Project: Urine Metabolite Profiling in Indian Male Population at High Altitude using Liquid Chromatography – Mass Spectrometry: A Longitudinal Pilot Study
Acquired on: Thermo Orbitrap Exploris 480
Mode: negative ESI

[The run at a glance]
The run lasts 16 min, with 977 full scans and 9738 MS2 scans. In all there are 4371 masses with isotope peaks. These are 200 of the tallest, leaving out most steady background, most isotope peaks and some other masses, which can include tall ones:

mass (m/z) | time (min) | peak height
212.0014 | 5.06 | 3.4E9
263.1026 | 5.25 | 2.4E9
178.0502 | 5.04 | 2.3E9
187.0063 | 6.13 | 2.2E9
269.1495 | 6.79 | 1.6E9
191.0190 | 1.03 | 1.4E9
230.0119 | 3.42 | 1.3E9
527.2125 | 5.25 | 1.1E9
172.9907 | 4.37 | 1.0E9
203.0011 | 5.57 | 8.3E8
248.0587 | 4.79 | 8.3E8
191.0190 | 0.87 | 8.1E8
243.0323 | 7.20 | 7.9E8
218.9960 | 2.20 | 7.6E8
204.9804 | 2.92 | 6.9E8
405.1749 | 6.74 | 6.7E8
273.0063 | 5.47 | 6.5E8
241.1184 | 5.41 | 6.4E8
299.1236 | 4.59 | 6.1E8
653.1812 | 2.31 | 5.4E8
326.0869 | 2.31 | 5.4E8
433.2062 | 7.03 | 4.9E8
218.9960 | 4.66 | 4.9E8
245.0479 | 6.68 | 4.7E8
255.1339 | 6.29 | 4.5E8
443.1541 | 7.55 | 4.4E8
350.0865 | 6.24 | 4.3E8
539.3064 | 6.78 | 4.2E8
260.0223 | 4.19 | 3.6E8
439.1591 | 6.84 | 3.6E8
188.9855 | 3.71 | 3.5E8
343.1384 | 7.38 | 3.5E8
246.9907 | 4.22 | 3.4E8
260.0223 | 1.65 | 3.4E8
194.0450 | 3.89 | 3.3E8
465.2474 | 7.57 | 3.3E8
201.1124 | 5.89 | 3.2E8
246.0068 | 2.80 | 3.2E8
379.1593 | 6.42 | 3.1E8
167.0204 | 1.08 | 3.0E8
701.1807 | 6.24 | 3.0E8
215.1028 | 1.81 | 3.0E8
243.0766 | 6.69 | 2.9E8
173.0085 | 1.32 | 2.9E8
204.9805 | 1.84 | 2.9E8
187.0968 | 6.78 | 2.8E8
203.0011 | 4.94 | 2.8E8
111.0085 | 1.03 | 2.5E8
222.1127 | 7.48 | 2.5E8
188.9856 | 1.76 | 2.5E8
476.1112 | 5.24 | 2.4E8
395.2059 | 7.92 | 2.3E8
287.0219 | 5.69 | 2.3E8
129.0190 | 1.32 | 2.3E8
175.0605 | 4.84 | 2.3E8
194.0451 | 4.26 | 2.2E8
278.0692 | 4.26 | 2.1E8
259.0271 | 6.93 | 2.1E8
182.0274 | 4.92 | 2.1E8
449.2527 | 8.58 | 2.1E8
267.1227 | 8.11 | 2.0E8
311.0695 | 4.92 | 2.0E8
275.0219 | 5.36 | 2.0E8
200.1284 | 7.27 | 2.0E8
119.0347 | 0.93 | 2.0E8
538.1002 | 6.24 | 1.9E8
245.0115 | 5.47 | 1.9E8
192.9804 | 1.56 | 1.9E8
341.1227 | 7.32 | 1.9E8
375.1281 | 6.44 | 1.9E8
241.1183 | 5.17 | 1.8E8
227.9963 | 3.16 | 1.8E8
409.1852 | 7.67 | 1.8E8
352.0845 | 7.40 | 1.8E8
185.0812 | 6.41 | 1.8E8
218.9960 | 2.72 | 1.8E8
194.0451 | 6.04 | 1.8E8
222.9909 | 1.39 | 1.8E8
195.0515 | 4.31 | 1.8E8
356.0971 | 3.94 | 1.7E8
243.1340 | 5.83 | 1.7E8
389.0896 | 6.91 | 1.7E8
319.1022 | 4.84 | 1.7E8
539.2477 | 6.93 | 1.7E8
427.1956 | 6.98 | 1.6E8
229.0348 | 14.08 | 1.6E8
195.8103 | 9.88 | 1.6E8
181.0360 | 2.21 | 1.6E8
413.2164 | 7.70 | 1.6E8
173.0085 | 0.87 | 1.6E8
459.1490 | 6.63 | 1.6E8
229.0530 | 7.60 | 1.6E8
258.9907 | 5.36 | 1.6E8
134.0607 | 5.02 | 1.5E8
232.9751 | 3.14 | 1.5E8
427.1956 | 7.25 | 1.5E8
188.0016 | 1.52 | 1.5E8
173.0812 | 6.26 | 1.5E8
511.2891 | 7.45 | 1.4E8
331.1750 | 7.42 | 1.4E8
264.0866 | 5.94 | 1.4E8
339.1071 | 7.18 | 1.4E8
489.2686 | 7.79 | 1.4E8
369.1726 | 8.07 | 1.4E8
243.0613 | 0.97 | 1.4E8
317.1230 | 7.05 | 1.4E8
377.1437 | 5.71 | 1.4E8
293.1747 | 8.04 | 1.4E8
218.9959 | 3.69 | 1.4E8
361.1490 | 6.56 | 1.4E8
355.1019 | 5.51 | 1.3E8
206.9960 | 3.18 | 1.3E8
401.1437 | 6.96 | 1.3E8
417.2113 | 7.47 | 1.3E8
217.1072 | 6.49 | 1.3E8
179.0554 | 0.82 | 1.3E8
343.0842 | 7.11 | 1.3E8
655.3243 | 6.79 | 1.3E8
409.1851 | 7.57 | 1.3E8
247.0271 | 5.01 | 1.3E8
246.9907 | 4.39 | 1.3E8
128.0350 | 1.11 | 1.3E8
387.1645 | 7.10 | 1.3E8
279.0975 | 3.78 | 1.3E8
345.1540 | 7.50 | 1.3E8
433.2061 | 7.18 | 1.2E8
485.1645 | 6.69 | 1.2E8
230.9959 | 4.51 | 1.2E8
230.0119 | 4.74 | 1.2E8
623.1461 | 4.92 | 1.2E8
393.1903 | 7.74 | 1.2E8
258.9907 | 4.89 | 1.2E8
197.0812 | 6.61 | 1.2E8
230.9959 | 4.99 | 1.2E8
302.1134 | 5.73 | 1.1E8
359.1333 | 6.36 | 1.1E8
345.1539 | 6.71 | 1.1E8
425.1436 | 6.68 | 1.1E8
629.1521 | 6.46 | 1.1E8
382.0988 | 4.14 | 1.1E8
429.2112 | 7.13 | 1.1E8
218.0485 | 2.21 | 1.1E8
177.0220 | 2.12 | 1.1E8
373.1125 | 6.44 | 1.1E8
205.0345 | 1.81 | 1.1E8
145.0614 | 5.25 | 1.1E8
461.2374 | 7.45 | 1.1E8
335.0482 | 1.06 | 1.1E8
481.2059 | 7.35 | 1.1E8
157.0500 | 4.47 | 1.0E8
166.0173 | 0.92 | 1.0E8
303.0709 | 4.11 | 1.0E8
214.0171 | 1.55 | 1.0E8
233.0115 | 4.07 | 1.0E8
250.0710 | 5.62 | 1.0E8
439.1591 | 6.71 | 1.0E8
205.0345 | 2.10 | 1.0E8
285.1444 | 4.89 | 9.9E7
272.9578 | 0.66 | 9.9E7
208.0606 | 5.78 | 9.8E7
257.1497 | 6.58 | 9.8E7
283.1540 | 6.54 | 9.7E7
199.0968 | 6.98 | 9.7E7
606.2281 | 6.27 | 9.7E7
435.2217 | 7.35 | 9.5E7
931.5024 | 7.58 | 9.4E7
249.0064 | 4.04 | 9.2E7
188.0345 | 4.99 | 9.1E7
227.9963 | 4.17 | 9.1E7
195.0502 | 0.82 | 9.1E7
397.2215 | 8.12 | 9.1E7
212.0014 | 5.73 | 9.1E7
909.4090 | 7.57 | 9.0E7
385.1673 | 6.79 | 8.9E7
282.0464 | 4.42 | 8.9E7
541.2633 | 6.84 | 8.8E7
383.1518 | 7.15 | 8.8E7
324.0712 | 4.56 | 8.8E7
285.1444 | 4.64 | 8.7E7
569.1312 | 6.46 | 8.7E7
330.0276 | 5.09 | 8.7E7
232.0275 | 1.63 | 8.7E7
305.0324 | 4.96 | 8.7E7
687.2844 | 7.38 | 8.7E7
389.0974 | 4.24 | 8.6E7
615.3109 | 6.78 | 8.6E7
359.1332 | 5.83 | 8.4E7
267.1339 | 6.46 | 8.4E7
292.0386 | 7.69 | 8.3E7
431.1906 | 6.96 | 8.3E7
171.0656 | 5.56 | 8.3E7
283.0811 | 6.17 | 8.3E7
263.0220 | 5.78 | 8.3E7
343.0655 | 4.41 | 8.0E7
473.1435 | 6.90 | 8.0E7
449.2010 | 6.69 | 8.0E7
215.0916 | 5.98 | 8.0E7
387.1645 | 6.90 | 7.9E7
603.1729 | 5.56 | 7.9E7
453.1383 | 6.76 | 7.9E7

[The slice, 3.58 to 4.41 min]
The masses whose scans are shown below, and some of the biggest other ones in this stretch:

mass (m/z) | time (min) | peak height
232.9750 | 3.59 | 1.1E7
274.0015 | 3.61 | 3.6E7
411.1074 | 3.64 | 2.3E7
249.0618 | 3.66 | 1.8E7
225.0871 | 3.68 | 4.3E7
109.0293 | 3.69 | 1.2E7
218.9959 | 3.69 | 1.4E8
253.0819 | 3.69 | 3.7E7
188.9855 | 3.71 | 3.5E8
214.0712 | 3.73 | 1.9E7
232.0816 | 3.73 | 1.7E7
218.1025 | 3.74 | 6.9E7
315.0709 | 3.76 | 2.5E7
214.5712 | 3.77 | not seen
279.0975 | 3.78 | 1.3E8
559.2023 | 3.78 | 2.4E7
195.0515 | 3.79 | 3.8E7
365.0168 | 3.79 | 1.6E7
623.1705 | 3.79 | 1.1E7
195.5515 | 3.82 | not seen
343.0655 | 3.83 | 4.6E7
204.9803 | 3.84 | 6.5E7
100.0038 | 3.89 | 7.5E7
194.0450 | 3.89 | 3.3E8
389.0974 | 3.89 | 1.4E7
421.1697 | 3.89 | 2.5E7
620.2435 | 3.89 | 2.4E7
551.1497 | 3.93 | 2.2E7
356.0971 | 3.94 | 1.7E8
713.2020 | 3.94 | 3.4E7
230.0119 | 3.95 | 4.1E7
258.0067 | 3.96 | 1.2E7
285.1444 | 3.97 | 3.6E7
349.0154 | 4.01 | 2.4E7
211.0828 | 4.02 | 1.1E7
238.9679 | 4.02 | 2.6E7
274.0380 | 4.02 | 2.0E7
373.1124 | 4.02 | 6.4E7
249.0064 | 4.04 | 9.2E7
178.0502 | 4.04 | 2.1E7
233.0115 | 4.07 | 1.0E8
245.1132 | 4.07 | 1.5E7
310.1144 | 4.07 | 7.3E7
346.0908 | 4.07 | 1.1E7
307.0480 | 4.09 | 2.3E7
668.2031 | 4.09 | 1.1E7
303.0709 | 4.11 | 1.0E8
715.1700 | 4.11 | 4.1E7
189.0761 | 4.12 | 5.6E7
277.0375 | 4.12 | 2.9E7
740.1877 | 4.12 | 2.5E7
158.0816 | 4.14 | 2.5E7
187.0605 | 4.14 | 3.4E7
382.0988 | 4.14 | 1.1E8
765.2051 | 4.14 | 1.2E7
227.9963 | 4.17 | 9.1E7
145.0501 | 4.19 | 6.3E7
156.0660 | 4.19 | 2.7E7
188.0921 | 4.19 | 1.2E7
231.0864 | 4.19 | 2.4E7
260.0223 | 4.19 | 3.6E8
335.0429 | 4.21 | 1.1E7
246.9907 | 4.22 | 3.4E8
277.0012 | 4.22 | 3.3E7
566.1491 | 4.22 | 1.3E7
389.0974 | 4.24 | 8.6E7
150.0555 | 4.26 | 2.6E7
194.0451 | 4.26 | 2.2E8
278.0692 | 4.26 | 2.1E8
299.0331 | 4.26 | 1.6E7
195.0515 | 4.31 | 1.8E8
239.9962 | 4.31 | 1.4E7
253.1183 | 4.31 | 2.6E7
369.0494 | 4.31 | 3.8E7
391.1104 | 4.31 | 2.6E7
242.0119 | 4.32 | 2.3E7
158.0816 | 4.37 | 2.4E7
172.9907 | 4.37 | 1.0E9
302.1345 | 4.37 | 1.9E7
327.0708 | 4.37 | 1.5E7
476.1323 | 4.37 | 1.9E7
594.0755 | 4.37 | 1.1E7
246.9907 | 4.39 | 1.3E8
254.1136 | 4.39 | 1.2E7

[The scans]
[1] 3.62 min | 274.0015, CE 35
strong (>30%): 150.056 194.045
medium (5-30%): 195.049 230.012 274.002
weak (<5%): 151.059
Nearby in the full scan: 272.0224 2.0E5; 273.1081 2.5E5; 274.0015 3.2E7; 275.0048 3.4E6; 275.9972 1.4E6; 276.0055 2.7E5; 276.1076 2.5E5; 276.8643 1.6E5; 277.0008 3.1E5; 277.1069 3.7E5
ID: [M-H]- of C9H9NO7S; probably 4-Hydroxyhippuric acid sulfate, O=C(O)CNC(=O)c1cccc(OS(=O)(=O)O)c1 or a near isomer. Estimated probability 0.81. Class: Carboxylic acids and derivatives.
Structure candidates for C9H9NO7S [M-H]-, most likely first: 4-Hydroxyhippuric acid sulfate, O=C(O)CNC(=O)c1cccc(OS(=O)(=O)O)c1, p=0.47; other, p=0.53
Fragment ions: m/z 150.056 C8H8NO2-; m/z 194.045 C9H8NO4- (SO3 lost); m/z 230.012 C8H8NO5S- (CO2 lost); m/z 274.002 C9H8NO7S- precursor

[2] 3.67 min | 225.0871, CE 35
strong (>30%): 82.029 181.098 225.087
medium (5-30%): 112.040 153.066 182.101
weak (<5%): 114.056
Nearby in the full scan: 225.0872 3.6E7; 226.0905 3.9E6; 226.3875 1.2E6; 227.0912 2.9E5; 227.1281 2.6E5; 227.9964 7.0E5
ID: [M-H]- of C10H14N2O4; probably PyroGlu-Pro, O=C1CCC(C(=O)N2CCCC2C(=O)O)N1 or a near isomer. Estimated probability 0.85.
Fragment ions: m/z 82.029 C4H4NO-; m/z 112.040 C5H6NO2-; m/z 153.066 C7H9N2O2- (C3H4O2 lost); m/z 181.098 C9H13N2O2- (CO2 lost); m/z 225.087 C10H13N2O4- precursor

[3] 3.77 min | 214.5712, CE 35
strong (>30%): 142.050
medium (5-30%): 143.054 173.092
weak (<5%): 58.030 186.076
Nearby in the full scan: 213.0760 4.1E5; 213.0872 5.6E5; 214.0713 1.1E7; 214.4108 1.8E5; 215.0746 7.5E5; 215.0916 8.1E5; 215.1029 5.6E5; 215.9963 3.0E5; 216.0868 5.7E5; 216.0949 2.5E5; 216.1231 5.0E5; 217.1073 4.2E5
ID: Unknown.

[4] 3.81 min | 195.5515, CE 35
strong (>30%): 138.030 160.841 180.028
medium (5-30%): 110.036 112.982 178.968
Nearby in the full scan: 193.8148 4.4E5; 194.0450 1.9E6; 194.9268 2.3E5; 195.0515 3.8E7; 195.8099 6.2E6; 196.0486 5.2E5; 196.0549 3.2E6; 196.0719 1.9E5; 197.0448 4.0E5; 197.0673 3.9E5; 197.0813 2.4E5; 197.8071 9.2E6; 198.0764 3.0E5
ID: Not annotated.

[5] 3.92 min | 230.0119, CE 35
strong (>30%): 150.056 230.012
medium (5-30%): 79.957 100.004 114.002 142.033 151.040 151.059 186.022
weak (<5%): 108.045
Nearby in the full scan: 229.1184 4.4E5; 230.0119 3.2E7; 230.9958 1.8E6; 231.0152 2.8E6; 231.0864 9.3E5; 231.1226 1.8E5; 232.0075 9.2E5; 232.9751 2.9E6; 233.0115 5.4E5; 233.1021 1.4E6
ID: Likely formula C8H9NO5S ([M-H]-, ion C8H8NO5S-). Estimated probability 0.99.
Fragment ions: m/z 100.004 C3H2NO3-; m/z 108.045 C6H6NO-; m/z 114.002 C4H4NOS-; m/z 142.033 C6H8NOS- (C2O4 lost); m/z 150.056 C8H8NO2- (SO3 lost); m/z 151.040 C8H7O3- (HNO2S lost); m/z 186.022 C7H8NO3S- (CO2 lost); m/z 230.012 C8H8NO5S- precursor

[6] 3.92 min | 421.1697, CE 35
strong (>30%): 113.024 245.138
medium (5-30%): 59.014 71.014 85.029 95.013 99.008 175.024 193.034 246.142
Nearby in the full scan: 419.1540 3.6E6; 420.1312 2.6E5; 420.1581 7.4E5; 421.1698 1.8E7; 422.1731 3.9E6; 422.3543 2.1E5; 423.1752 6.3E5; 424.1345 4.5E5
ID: Likely formula C18H30O11 ([M-H]-, ion C18H29O11-). Estimated probability 0.90.
Fragment ions: m/z 59.014 C2H3O2-; m/z 71.014 C3H3O2-; m/z 85.029 C4H5O2-; m/z 95.013 C5H3O2-; m/z 99.008 C4H3O3-; m/z 113.024 C5H5O3-; m/z 175.024 C6H7O6-; m/z 193.034 C6H9O7-; m/z 245.138 C12H21O5-

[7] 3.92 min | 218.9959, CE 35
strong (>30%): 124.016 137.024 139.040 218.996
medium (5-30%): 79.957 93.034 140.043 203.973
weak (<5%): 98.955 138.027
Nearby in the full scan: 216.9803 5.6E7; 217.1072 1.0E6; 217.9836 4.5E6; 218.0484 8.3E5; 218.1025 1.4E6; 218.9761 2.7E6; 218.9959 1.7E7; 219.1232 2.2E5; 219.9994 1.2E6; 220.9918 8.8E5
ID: Likely formula C7H8O6S ([M-H]-, ion C7H7O6S-). Estimated probability 0.95.
Structure candidates for C7H8O6S [M-H]-, most likely first: Methylpyrogallol sulfate 2, COc1cccc(OS(=O)(=O)O)c1O, p=0.08; Methylpyrogallol sulfate 1, COc1cccc(O)c1OS(=O)(=O)O, p=0.08; (4-hydroxy-2-methoxyphenyl) hydrogen sulfate, COc1cc(O)ccc1OS(=O)(=O)O, p=0.04; 2-methylpyrogallol sulfate, COc1c(O)cccc1OS(=O)(=O)O, p=0.04; other, p=0.76
Fragment ions: m/z 93.034 C6H5O-; m/z 124.016 C6H4O3-•; m/z 137.024 C7H5O3- (H2O3S lost); m/z 139.040 C7H7O3- (SO3 lost); m/z 218.996 C7H7O6S- precursor

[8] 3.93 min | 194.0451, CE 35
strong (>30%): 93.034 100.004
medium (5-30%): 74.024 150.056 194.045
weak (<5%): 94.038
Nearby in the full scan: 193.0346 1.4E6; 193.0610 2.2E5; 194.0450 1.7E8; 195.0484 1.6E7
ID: Putatively 4-Hydroxyhippuric acid (C9H9NO4, [M-H]-): O=C(O)CNC(=O)c1ccc(O)cc1.
Fragment ions: m/z 74.024 C2H4NO2- glycinate; m/z 93.034 C6H5O- (piece *c1ccc(O)cc1); m/z 100.004 C3H2NO3- (C6H6O lost); m/z 150.056 C8H8NO2- (CO2 lost); m/z 194.045 C9H8NO4- precursor

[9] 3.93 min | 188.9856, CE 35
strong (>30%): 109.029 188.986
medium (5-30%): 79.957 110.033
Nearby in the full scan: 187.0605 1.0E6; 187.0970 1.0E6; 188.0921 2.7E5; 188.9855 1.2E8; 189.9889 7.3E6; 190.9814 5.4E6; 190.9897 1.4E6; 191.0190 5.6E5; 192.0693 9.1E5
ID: Likely formula C6H6O5S ([M-H]-, ion C6H5O5S-). Estimated probability 1.00.
Structure candidates for C6H6O5S [M-H]-, most likely first: Pyrocatechol sulfate, O=S(=O)(O)Oc1ccccc1O, p=0.27; Quinol sulfate, O=S(=O)(O)Oc1ccc(O)cc1, p=0.05; other, p=0.68
Fragment ions: m/z 109.029 C6H5O2- (SO3 lost); m/z 188.986 C6H5O5S- precursor

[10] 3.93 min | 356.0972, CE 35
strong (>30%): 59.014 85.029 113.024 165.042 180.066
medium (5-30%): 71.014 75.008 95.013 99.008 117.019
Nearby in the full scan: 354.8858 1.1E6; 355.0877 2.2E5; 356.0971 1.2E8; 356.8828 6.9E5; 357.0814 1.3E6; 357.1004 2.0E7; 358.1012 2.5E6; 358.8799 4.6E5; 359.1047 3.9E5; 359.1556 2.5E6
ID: Likely formula C15H19NO9 ([M-H]-, ion C15H18NO9-). Estimated probability 0.99. Class: Organooxygen compounds.
Structure candidates for C15H19NO9 [M-H]-, most likely first: 2-methoxyacetaminophen glucuronide, COc1cc(OC2OC(C(=O)O)C(O)C(O)C2O)ccc1NC(C)=O, p=0.07; COc1cc(NC(C)=O)ccc1OC1OC(C(=O)O)C(O)C(O)C1O, p=0.04; other, p=0.89
Fragment ions: m/z 59.014 C2H3O2-; m/z 71.014 C3H3O2-; m/z 75.008 C2H3O3-; m/z 85.029 C4H5O2-; m/z 95.013 C5H3O2-; m/z 99.008 C4H3O3-; m/z 113.024 C5H5O3-; m/z 117.019 C4H5O4-; m/z 165.042 C8H7NO3-•; m/z 180.066 C9H10NO3-

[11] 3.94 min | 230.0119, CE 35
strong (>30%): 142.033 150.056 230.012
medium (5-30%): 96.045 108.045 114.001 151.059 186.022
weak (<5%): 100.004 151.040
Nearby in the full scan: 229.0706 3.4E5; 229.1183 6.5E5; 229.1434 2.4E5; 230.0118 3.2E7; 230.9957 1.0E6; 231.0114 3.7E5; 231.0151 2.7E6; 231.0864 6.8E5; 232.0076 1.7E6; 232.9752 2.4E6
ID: Likely formula C8H9NO5S ([M-H]-, ion C8H8NO5S-). Estimated probability 1.00.
Fragment ions: m/z 96.045 C5H6NO-; m/z 100.004 C3H2NO3-; m/z 108.045 C6H6NO-; m/z 114.001 C4H4NOS-; m/z 142.033 C6H8NOS- (C2O4 lost); m/z 150.056 C8H8NO2- (SO3 lost); m/z 151.040 C8H7O3- (HNO2S lost); m/z 186.022 C7H8NO3S- (CO2 lost); m/z 230.012 C8H8NO5S- precursor

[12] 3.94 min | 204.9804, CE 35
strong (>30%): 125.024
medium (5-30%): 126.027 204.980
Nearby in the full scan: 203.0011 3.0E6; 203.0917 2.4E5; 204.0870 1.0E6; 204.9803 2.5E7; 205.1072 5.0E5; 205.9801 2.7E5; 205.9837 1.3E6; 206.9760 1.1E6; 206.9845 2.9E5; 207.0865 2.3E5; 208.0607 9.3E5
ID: Likely formula C6H6O6S ([M-H]-, ion C6H5O6S-). Estimated probability 1.00.
Structure candidates for C6H6O6S [M-H]-, most likely first: Pyrogallol-2-O-sulfate, O=S(=O)(O)Oc1c(O)cccc1O, p=0.06; 4-hydroxycatechol sulfate, O=S(=O)(O)Oc1cc(O)ccc1O, p=0.06; Pyrogallol-1-O-sulphate, O=S(=O)(O)Oc1cccc(O)c1O, p=0.04; (3,4-dihydroxyphenyl) hydrogen sulfate, O=S(=O)(O)Oc1ccc(O)c(O)c1 (in silico), p=0.04; other, p=0.80
Fragment ions: m/z 125.024 C6H5O3- (SO3 lost); m/z 204.980 C6H5O6S- precursor

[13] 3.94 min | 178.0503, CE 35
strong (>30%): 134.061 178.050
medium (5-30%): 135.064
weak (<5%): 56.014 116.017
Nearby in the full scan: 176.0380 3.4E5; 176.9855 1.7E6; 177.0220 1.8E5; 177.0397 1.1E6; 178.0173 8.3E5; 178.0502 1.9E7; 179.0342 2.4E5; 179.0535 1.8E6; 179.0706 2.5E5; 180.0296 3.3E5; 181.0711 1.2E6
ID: Ion formula C9H8NO3-; adduct and structure open. Estimated probability 1.00.
Fragment ions: m/z 134.061 C8H8NO- (CO2 lost); m/z 178.050 C9H8NO3- precursor

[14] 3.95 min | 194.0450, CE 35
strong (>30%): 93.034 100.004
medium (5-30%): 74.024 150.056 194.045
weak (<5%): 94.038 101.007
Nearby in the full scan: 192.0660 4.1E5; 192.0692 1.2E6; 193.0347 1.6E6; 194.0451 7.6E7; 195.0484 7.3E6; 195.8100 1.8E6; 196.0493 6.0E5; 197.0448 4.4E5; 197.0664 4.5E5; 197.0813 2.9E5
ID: [M-H]- of 4-Hydroxyhippuric acid (C9H9NO4); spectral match. c1(O)ccc(C(=O)NCC(=O)O)cc1. Compound class: Benzene and substituted derivatives.
Fragment ions: m/z 74.024 C2H4NO2- glycinate; m/z 93.034 C6H5O- (piece *c1ccc(O)cc1); m/z 100.004 C3H2NO3- (C6H6O lost); m/z 150.056 C8H8NO2- (CO2 lost); m/z 194.045 C9H8NO4- precursor

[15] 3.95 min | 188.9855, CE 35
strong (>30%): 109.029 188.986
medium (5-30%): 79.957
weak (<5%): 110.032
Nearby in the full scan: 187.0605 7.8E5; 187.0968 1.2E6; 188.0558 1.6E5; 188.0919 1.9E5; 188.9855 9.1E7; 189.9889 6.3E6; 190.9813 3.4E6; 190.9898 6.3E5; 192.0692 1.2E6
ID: Likely formula C6H6O5S ([M-H]-, ion C6H5O5S-). Estimated probability 1.00.
Structure candidates for C6H6O5S [M-H]-, most likely first: Pyrocatechol sulfate, O=S(=O)(O)Oc1ccccc1O, p=0.27; Quinol sulfate, O=S(=O)(O)Oc1ccc(O)cc1, p=0.05; other, p=0.68
Fragment ions: m/z 109.029 C6H5O2- (SO3 lost); m/z 188.986 C6H5O5S- precursor

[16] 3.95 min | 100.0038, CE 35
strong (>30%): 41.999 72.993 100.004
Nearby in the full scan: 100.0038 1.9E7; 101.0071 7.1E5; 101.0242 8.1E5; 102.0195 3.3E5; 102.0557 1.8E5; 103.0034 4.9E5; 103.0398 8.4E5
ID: Elutes with scan 8, whose fragments include this mass, so it may be a piece formed before the scan. From this scan alone: Ion formula C3H2NO3-; adduct and structure open. Estimated probability 0.90.
Fragment ions: m/z 41.999 CNO- (C2H2O2 lost); m/z 72.993 C2HO3- (HCN lost); m/z 100.004 C3H2NO3- precursor

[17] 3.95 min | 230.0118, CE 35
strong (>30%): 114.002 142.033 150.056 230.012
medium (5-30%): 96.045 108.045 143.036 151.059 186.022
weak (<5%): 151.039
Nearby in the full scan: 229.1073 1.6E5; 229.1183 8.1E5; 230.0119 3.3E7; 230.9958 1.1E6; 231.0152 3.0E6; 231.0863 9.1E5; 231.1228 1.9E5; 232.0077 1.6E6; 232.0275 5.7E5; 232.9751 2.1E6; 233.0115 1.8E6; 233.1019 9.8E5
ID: Likely formula C8H9NO5S ([M-H]-, ion C8H8NO5S-). Estimated probability 1.00.
Fragment ions: m/z 96.045 C5H6NO-; m/z 108.045 C6H6NO-; m/z 114.002 C4H4NOS-; m/z 142.033 C6H8NOS- (C2O4 lost); m/z 150.056 C8H8NO2- (SO3 lost); m/z 151.039 C8H7O3- (HNO2S lost); m/z 186.022 C7H8NO3S- (CO2 lost); m/z 230.012 C8H8NO5S- precursor

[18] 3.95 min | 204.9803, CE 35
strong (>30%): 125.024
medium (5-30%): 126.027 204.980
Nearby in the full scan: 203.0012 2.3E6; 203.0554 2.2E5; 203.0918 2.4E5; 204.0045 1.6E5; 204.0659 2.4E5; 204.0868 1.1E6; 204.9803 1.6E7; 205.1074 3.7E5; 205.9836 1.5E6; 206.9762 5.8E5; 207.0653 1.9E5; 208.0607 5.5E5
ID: Likely formula C6H6O6S ([M-H]-, ion C6H5O6S-). Estimated probability 1.00. Class: Organic sulfuric acids and derivatives.
Structure candidates for C6H6O6S [M-H]-, most likely first: Pyrogallol-2-O-sulfate, O=S(=O)(O)Oc1c(O)cccc1O, p=0.06; 4-hydroxycatechol sulfate, O=S(=O)(O)Oc1cc(O)ccc1O, p=0.06; Pyrogallol-1-O-sulphate, O=S(=O)(O)Oc1cccc(O)c1O, p=0.04; (3,4-dihydroxyphenyl) hydrogen sulfate, O=S(=O)(O)Oc1ccc(O)c(O)c1 (in silico), p=0.04; other, p=0.80
Fragment ions: m/z 125.024 C6H5O3- (SO3 lost); m/z 204.980 C6H5O6S- precursor

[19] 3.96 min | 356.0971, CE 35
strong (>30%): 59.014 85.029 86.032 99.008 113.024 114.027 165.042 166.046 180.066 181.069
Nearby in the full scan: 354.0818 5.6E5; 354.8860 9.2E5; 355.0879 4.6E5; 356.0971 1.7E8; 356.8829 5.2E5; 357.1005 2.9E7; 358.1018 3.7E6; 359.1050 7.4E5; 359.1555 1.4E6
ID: Likely formula C15H19NO9 ([M-H]-, ion C15H18NO9-). Estimated probability 0.97.
Structure candidates for C15H19NO9 [M-H]-, most likely first: 2-methoxyacetaminophen glucuronide, COc1cc(OC2OC(C(=O)O)C(O)C(O)C2O)ccc1NC(C)=O, p=0.07; COc1cc(NC(C)=O)ccc1OC1OC(C(=O)O)C(O)C(O)C1O, p=0.04; other, p=0.89
Fragment ions: m/z 59.014 C2H3O2-; m/z 85.029 C4H5O2-; m/z 99.008 C4H3O3-; m/z 113.024 C5H5O3-; m/z 165.042 C8H7NO3-•; m/z 180.066 C9H10NO3-

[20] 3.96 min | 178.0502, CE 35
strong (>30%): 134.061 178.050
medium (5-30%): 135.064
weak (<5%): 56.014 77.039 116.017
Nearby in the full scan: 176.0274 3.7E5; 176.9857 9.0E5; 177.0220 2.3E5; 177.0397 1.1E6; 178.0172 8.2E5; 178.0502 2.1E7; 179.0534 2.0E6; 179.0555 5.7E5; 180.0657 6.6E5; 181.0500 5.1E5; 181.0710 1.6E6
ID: Ion formula C9H8NO3-; adduct and structure open. Estimated probability 1.00.
Fragment ions: m/z 56.014 C2H2NO-; m/z 134.061 C8H8NO- (CO2 lost); m/z 178.050 C9H8NO3- precursor

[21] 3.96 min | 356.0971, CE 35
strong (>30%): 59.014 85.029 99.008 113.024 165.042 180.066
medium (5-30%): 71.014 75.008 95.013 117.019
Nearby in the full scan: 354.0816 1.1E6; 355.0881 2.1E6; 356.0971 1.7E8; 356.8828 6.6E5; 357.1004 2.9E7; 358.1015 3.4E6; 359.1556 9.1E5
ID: Likely formula C15H19NO9 ([M-H]-, ion C15H18NO9-). Estimated probability 0.99.
Structure candidates for C15H19NO9 [M-H]-, most likely first: 2-methoxyacetaminophen glucuronide, COc1cc(OC2OC(C(=O)O)C(O)C(O)C2O)ccc1NC(C)=O, p=0.07; COc1cc(NC(C)=O)ccc1OC1OC(C(=O)O)C(O)C(O)C1O, p=0.04; other, p=0.89
Fragment ions: m/z 59.014 C2H3O2-; m/z 71.014 C3H3O2-; m/z 75.008 C2H3O3-; m/z 85.029 C4H5O2-; m/z 95.013 C5H3O2-; m/z 99.008 C4H3O3-; m/z 113.024 C5H5O3-; m/z 117.019 C4H5O4-; m/z 165.042 C8H7NO3-•; m/z 180.066 C9H10NO3-

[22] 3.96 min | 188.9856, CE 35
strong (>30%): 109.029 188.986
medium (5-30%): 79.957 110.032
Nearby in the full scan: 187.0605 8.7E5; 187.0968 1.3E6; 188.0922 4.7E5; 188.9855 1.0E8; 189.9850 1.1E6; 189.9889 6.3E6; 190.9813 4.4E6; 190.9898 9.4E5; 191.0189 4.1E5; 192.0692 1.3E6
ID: Likely formula C6H6O5S ([M-H]-, ion C6H5O5S-). Estimated probability 1.00.
Structure candidates for C6H6O5S [M-H]-, most likely first: Pyrocatechol sulfate, O=S(=O)(O)Oc1ccccc1O, p=0.27; Quinol sulfate, O=S(=O)(O)Oc1ccc(O)cc1, p=0.05; other, p=0.68
Fragment ions: m/z 109.029 C6H5O2- (SO3 lost); m/z 188.986 C6H5O5S- precursor

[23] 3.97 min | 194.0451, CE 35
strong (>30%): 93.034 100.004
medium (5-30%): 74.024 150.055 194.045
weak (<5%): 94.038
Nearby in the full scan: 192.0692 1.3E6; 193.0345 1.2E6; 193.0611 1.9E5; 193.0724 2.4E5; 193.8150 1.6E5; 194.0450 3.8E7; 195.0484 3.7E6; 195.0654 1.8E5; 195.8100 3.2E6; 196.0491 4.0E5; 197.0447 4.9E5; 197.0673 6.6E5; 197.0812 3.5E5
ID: Putatively 4-Hydroxyhippuric acid (C9H9NO4, [M-H]-): O=C(O)CNC(=O)c1ccc(O)cc1.
Fragment ions: m/z 74.024 C2H4NO2- glycinate; m/z 93.034 C6H5O- (piece *c1ccc(O)cc1); m/z 100.004 C3H2NO3- (C6H6O lost); m/z 150.055 C8H8NO2- (CO2 lost); m/z 194.045 C9H8NO4- precursor

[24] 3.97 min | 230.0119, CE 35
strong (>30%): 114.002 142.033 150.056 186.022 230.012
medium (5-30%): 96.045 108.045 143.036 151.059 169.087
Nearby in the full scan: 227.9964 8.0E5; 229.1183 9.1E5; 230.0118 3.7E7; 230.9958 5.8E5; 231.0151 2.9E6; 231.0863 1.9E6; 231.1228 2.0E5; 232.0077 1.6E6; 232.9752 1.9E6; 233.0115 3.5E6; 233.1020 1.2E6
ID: Likely formula C8H9NO5S ([M-H]-, ion C8H8NO5S-). Estimated probability 1.00.
Fragment ions: m/z 96.045 C5H6NO-; m/z 108.045 C6H6NO-; m/z 114.002 C4H4NOS-; m/z 142.033 C6H8NOS- (C2O4 lost); m/z 150.056 C8H8NO2- (SO3 lost); m/z 186.022 C7H8NO3S- (CO2 lost); m/z 230.012 C8H8NO5S- precursor

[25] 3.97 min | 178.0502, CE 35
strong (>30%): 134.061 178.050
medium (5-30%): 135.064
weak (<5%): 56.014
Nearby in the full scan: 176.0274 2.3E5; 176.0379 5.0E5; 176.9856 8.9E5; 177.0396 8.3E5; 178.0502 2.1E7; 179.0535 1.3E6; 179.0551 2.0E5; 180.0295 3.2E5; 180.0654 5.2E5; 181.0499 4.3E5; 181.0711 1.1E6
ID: Ion formula C9H8NO3-; adduct and structure open. Estimated probability 1.00.
Fragment ions: m/z 134.061 C8H8NO- (CO2 lost); m/z 178.050 C9H8NO3- precursor

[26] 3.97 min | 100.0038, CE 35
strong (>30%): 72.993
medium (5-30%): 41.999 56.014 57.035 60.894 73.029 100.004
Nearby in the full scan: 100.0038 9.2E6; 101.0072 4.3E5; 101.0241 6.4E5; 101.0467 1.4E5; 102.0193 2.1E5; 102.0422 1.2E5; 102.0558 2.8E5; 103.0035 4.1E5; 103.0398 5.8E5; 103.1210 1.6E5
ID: Appears at about the same time as scan 8, which has this ion among its fragments, so it may be a piece broken off in the ion source. Without that clue: Likely formula C3H3NO3 ([M-H]-, ion C3H2NO3-). Estimated probability 0.97.
Structure candidates for C3H3NO3 [M-H]-, most likely first: 2-cyano-2-hydroxyacetic acid, N#CC(O)C(=O)O (in silico), p=0.15; [C-]#[N+]C(O)C(=O)O (in silico), p=0.05; other, p=0.80
Fragment ions: m/z 41.999 CNO- (C2H2O2 lost); m/z 56.014 C2H2NO- (CO2 lost); m/z 72.993 C2HO3- (HCN lost); m/z 100.004 C3H2NO3- precursor

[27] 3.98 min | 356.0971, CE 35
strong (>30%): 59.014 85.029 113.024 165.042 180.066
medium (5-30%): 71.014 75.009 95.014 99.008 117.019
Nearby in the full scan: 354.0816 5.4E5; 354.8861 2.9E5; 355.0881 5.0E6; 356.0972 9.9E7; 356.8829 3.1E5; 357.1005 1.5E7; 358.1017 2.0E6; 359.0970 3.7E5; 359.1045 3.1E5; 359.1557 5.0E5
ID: Likely formula C15H19NO9 ([M-H]-, ion C15H18NO9-). Estimated probability 0.99. Class: Organooxygen compounds.
Structure candidates for C15H19NO9 [M-H]-, most likely first: 2-methoxyacetaminophen glucuronide, COc1cc(OC2OC(C(=O)O)C(O)C(O)C2O)ccc1NC(C)=O, p=0.07; COc1cc(NC(C)=O)ccc1OC1OC(C(=O)O)C(O)C(O)C1O, p=0.04; other, p=0.89
Fragment ions: m/z 59.014 C2H3O2-; m/z 71.014 C3H3O2-; m/z 75.009 C2H3O3-; m/z 85.029 C4H5O2-; m/z 95.014 C5H3O2-; m/z 99.008 C4H3O3-; m/z 113.024 C5H5O3-; m/z 117.019 C4H5O4-; m/z 165.042 C8H7NO3-•; m/z 180.066 C9H10NO3-

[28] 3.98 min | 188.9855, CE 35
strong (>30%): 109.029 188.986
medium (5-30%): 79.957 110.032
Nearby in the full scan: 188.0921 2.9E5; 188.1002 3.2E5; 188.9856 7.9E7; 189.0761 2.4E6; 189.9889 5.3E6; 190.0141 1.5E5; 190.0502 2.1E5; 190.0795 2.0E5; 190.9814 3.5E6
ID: Likely formula C6H6O5S ([M-H]-, ion C6H5O5S-). Estimated probability 1.00.
Structure candidates for C6H6O5S [M-H]-, most likely first: Pyrocatechol sulfate, O=S(=O)(O)Oc1ccccc1O, p=0.27; Quinol sulfate, O=S(=O)(O)Oc1ccc(O)cc1, p=0.05; other, p=0.68
Fragment ions: m/z 109.029 C6H5O2- (SO3 lost); m/z 188.986 C6H5O5S- precursor

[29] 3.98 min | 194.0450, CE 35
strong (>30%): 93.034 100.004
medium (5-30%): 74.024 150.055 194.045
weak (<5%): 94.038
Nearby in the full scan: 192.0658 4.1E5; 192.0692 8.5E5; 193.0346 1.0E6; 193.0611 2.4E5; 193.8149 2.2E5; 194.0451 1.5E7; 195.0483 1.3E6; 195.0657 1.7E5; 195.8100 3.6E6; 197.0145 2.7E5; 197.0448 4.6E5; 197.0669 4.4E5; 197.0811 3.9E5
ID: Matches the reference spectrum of 4-Hydroxyhippuric acid. Formula C9H9NO4, ion [M-H]-, structure O=C(O)CNC(=O)c1ccc(O)cc1. (Benzene and substituted derivatives).
Fragment ions: m/z 74.024 C2H4NO2- glycinate; m/z 93.034 C6H5O- (piece *c1ccc(O)cc1); m/z 100.004 C3H2NO3- (C6H6O lost); m/z 150.055 C8H8NO2- (CO2 lost); m/z 194.045 C9H8NO4- precursor

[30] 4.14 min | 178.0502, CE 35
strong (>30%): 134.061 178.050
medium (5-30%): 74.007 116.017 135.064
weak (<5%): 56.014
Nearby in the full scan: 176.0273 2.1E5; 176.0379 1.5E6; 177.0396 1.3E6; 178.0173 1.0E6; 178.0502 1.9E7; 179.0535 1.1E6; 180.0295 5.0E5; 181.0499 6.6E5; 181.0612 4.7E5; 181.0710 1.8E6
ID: Ion formula probably C9H8NO3-. The call may need more than this one scan. Estimated probability 0.84.
Fragment ions: m/z 134.061 C8H8NO- (CO2 lost); m/z 178.050 C9H8NO3- precursor

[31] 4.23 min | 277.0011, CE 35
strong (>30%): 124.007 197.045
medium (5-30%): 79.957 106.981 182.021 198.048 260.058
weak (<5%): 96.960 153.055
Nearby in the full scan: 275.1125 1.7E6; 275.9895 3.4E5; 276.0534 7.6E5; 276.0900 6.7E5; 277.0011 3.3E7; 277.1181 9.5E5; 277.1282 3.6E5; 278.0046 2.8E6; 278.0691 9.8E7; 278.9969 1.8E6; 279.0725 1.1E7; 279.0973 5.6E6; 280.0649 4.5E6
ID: Ion formula C9H9O8S-; adduct and structure open. Some main peaks are unassigned, so the spectrum may be mixed.

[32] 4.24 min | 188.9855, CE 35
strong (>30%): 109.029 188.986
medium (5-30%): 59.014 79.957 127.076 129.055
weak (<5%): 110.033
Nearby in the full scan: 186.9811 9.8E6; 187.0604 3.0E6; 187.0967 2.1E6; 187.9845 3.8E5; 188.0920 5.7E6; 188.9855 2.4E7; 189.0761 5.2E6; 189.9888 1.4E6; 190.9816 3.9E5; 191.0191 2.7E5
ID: Tentatively Pyrocatechol sulfate, O=S(=O)(O)Oc1ccccc1O (C6H6O5S, [M-H]-). Estimated probability 0.56.
Structure candidates for C6H6O5S [M-H]-, most likely first: Pyrocatechol sulfate, O=S(=O)(O)Oc1ccccc1O, p=0.56; 1-hydroxy-4-oxocyclohexa-2,5-diene-1-sulfonic acid, O=C1C=CC(O)(S(=O)(=O)O)C=C1, p=0.05; Quinol sulfate, O=S(=O)(O)Oc1ccc(O)cc1, p=0.04; 2,6-dioxocyclohex-3-ene-1-sulfonic acid, O=C1C=CCC(=O)C1S(=O)(=O)O, p=0.04; other, p=0.31
Fragment ions: m/z 59.014 C2H3O2-; m/z 109.029 C6H5O2- (SO3 lost); m/z 188.986 C6H5O5S- precursor

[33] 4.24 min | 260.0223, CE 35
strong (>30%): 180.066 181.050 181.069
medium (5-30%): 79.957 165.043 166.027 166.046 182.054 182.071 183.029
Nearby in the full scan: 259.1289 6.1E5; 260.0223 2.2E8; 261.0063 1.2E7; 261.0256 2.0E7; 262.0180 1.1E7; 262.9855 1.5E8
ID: Likely formula C9H11NO6S ([M-H]-, ion C9H10NO6S-). Estimated probability 0.86.
Fragment ions: m/z 165.043 C8H7NO3-•; m/z 166.027 C8H6O4-•; m/z 180.066 C9H10NO3- (SO3 lost); m/z 181.050 C9H9O4- (HNO2S lost); m/z 183.029 C8H7O5- (CH3NOS lost)

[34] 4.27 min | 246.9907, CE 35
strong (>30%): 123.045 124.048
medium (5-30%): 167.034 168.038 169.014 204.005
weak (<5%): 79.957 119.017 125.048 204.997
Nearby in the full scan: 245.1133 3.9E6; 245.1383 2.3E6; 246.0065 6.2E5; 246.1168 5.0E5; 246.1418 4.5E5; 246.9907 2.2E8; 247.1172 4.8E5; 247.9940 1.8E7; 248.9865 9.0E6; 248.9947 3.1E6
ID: Likely formula C8H8O7S ([M-H]-, ion C8H7O7S-). Estimated probability 0.99. Class: Organic sulfuric acids and derivatives.
Structure candidates for C8H8O7S [M-H]-, most likely first: Sulfonyloxydihydroxyphenylacetic acid, O=C(O)Cc1ccc(OS(=O)(=O)O)c(O)c1, p=0.08; 2-[4-hydroxy-3-(sulfooxy)phenyl]acetic acid, O=C(O)Cc1ccc(O)c(OS(=O)(=O)O)c1, p=0.05; other, p=0.87
Fragment ions: m/z 123.045 C7H7O2-; m/z 167.034 C8H7O4- (SO3 lost); m/z 169.014 C7H5O5- (CH2O2S lost)

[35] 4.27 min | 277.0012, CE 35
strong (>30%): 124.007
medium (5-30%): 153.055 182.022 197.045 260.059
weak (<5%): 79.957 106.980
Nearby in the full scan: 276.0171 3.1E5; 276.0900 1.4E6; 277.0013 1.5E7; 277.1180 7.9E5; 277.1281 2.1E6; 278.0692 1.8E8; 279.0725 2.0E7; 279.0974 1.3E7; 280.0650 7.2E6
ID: Ion formula C9H9O8S-; adduct and structure open. Some main peaks are unassigned, so the spectrum may be mixed.

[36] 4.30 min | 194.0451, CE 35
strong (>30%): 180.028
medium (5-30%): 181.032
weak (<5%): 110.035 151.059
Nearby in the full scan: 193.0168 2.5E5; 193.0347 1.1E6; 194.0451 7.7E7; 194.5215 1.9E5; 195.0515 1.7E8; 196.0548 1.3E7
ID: Ion formula C9H8NO4-; adduct and structure open. This scan alone may not settle the call. Some main peaks are unassigned, so the spectrum may be mixed.

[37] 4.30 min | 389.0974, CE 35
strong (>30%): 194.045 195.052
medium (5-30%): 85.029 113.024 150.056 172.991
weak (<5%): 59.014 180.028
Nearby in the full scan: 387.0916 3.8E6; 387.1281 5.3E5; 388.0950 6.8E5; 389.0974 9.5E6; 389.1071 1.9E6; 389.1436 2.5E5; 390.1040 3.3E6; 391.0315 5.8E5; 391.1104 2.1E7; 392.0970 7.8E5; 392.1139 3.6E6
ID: Ion formula C18H17N2O8-; adduct and structure open. Another ion of the same compound would help confirm this.

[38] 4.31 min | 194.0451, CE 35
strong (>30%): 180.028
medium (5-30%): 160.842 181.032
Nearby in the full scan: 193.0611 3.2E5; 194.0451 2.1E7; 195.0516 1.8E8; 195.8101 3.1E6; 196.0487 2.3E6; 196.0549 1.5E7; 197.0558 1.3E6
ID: Ion formula C9H8NO4-; adduct and structure open. This scan alone may not settle the call. Some main peaks are unassigned, so the spectrum may be mixed.

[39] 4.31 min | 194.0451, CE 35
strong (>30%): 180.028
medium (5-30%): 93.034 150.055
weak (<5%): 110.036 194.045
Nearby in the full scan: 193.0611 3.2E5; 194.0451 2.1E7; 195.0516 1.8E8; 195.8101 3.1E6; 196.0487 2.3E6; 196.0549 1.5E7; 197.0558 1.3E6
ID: Likely formula C9H9NO4 ([M-H]-, ion C9H8NO4-). Some main peaks are unassigned, so the spectrum may be mixed.

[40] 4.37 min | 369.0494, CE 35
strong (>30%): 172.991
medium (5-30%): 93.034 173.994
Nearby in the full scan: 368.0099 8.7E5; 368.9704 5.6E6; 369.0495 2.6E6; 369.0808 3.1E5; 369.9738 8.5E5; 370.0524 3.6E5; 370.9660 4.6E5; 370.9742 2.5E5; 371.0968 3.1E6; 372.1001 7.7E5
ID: Ranked ion formulas (unconfirmed): C13H13N4O7S-, score 0.80. Top candidate: [M-H]- of C13H14N4O7S. Under C13H13N4O7S-: assigned product ions: 172.991 C6H5O4S-, 93.034 C6H5O-. The spectrum may be mixed.

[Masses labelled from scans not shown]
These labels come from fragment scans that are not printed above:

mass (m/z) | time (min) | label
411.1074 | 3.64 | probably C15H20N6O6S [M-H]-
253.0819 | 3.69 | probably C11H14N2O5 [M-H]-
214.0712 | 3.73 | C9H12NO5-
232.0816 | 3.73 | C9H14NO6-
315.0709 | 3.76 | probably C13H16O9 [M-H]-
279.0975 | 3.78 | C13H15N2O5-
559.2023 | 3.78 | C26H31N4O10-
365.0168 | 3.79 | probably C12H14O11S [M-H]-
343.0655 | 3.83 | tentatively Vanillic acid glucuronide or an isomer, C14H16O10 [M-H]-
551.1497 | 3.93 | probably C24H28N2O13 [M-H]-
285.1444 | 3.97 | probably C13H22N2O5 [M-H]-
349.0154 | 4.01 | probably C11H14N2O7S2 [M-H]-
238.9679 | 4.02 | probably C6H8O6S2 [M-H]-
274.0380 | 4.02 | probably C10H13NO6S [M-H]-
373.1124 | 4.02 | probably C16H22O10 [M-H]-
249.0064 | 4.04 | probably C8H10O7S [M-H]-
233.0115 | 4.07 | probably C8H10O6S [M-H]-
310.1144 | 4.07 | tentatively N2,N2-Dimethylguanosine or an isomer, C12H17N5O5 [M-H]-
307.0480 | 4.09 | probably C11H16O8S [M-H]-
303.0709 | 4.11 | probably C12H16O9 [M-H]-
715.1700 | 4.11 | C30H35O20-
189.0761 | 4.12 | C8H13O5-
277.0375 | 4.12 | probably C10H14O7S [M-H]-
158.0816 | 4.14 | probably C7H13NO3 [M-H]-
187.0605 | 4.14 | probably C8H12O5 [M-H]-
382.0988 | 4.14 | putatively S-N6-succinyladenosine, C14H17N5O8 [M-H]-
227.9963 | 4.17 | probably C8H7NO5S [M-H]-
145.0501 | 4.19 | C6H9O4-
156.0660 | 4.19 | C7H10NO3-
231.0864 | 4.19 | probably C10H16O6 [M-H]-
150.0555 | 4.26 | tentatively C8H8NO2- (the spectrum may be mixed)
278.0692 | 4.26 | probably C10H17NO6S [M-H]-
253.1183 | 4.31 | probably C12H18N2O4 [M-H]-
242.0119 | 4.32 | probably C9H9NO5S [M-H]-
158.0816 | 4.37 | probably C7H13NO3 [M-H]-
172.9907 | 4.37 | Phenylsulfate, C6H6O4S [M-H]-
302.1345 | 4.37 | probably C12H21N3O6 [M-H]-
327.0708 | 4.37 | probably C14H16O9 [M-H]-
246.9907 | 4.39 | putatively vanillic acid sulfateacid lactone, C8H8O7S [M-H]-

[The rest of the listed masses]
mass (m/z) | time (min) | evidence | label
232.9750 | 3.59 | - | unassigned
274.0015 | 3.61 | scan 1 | likely 4-Hydroxyhippuric acid sulfate or an isomer, C9H9NO7S [M-H]-
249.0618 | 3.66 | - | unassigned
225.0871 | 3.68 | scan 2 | likely PyroGlu-Pro or an isomer, C10H14N2O4 [M-H]-
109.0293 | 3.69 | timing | probably an in-source fragment of the molecule that gives 188.9855 (tentatively Pyrocatechol sulfate)
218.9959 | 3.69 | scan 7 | probably C7H8O6S [M-H]-
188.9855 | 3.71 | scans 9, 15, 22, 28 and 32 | tentatively Pyrocatechol sulfate, C6H6O5S [M-H]-
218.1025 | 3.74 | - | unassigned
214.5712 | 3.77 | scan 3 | unassigned
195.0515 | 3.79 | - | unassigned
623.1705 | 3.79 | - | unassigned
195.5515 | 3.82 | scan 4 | unassigned
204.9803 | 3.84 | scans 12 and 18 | probably C6H6O6S [M-H]-
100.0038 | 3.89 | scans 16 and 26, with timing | C3H2NO3-, probably an in-source fragment of the molecule that gives 194.0450 (putatively 4-Hydroxyhippuric acid)
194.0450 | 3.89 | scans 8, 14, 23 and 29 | putatively 4-Hydroxyhippuric acid, C9H9NO4 [M-H]-
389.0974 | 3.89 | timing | probably [2M-H]- of the molecule that gives 194.0450 (putatively 4-Hydroxyhippuric acid)
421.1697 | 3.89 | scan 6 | probably C18H30O11 [M-H]-
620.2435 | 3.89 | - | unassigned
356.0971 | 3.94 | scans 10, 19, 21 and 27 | probably C15H19NO9 [M-H]-
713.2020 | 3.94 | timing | probably [2M-H]- of the molecule that gives 356.0971 (C15H19NO9)
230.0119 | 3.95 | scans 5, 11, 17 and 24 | probably C8H9NO5S [M-H]-
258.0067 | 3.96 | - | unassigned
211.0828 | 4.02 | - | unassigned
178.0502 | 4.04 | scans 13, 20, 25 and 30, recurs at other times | C9H8NO3- (perhaps background, or a peak's tail)
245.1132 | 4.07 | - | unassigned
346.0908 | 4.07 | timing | probably [M+Cl]- of the molecule that gives 310.1144 (tentatively N2,N2-Dimethylguanosine or an isomer)
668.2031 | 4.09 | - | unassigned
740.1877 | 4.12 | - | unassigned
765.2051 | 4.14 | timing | probably [2M-H]- of the molecule that gives 382.0988 (putatively S-N6-succinyladenosine)
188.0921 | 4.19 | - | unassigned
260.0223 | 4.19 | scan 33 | probably C9H11NO6S [M-H]-
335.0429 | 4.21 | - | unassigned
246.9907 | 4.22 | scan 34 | probably C8H8O7S [M-H]-
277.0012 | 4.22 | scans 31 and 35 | probably C9H9O8S- (the spectrum may be mixed)
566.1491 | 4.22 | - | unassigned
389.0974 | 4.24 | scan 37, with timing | probably [2M-H]- of the molecule that gives 194.0451 (C9H9NO4)
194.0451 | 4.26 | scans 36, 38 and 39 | probably C9H9NO4 [M-H]- (the spectrum may be mixed)
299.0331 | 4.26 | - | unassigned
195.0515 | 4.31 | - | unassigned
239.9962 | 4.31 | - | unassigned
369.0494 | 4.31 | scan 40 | unassigned
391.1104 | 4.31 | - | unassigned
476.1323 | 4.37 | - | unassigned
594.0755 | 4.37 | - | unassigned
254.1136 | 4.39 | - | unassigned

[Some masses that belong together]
- At 3.71 min, 2 masses probably come from one molecule, tentatively Pyrocatechol sulfate (C6H6O5S): 188.9855 [M-H]- and 109.0293 fragment.
- At 3.89 min, 3 masses probably come from one molecule, putatively 4-Hydroxyhippuric acid (C9H9NO4): 194.0450 [M-H]-, 389.0974 [2M-H]- and 100.0038 fragment.
- At 3.94 min, 2 masses probably come from one molecule, C15H19NO9: 356.0971 [M-H]- and 713.2020 [2M-H]-.
- At 4.07 min, 2 masses probably come from one molecule, tentatively N2,N2-Dimethylguanosine or an isomer (C12H17N5O5): 310.1144 [M-H]- and 346.0908 [M+Cl]-.
- At 4.14 min, 2 masses probably come from one molecule, putatively S-N6-succinyladenosine (C14H17N5O8): 382.0988 [M-H]- and 765.2051 [2M-H]-.
- At 4.26 min, 2 masses probably come from one molecule, C9H9NO4: 194.0451 [M-H]- and 389.0974 [2M-H]-.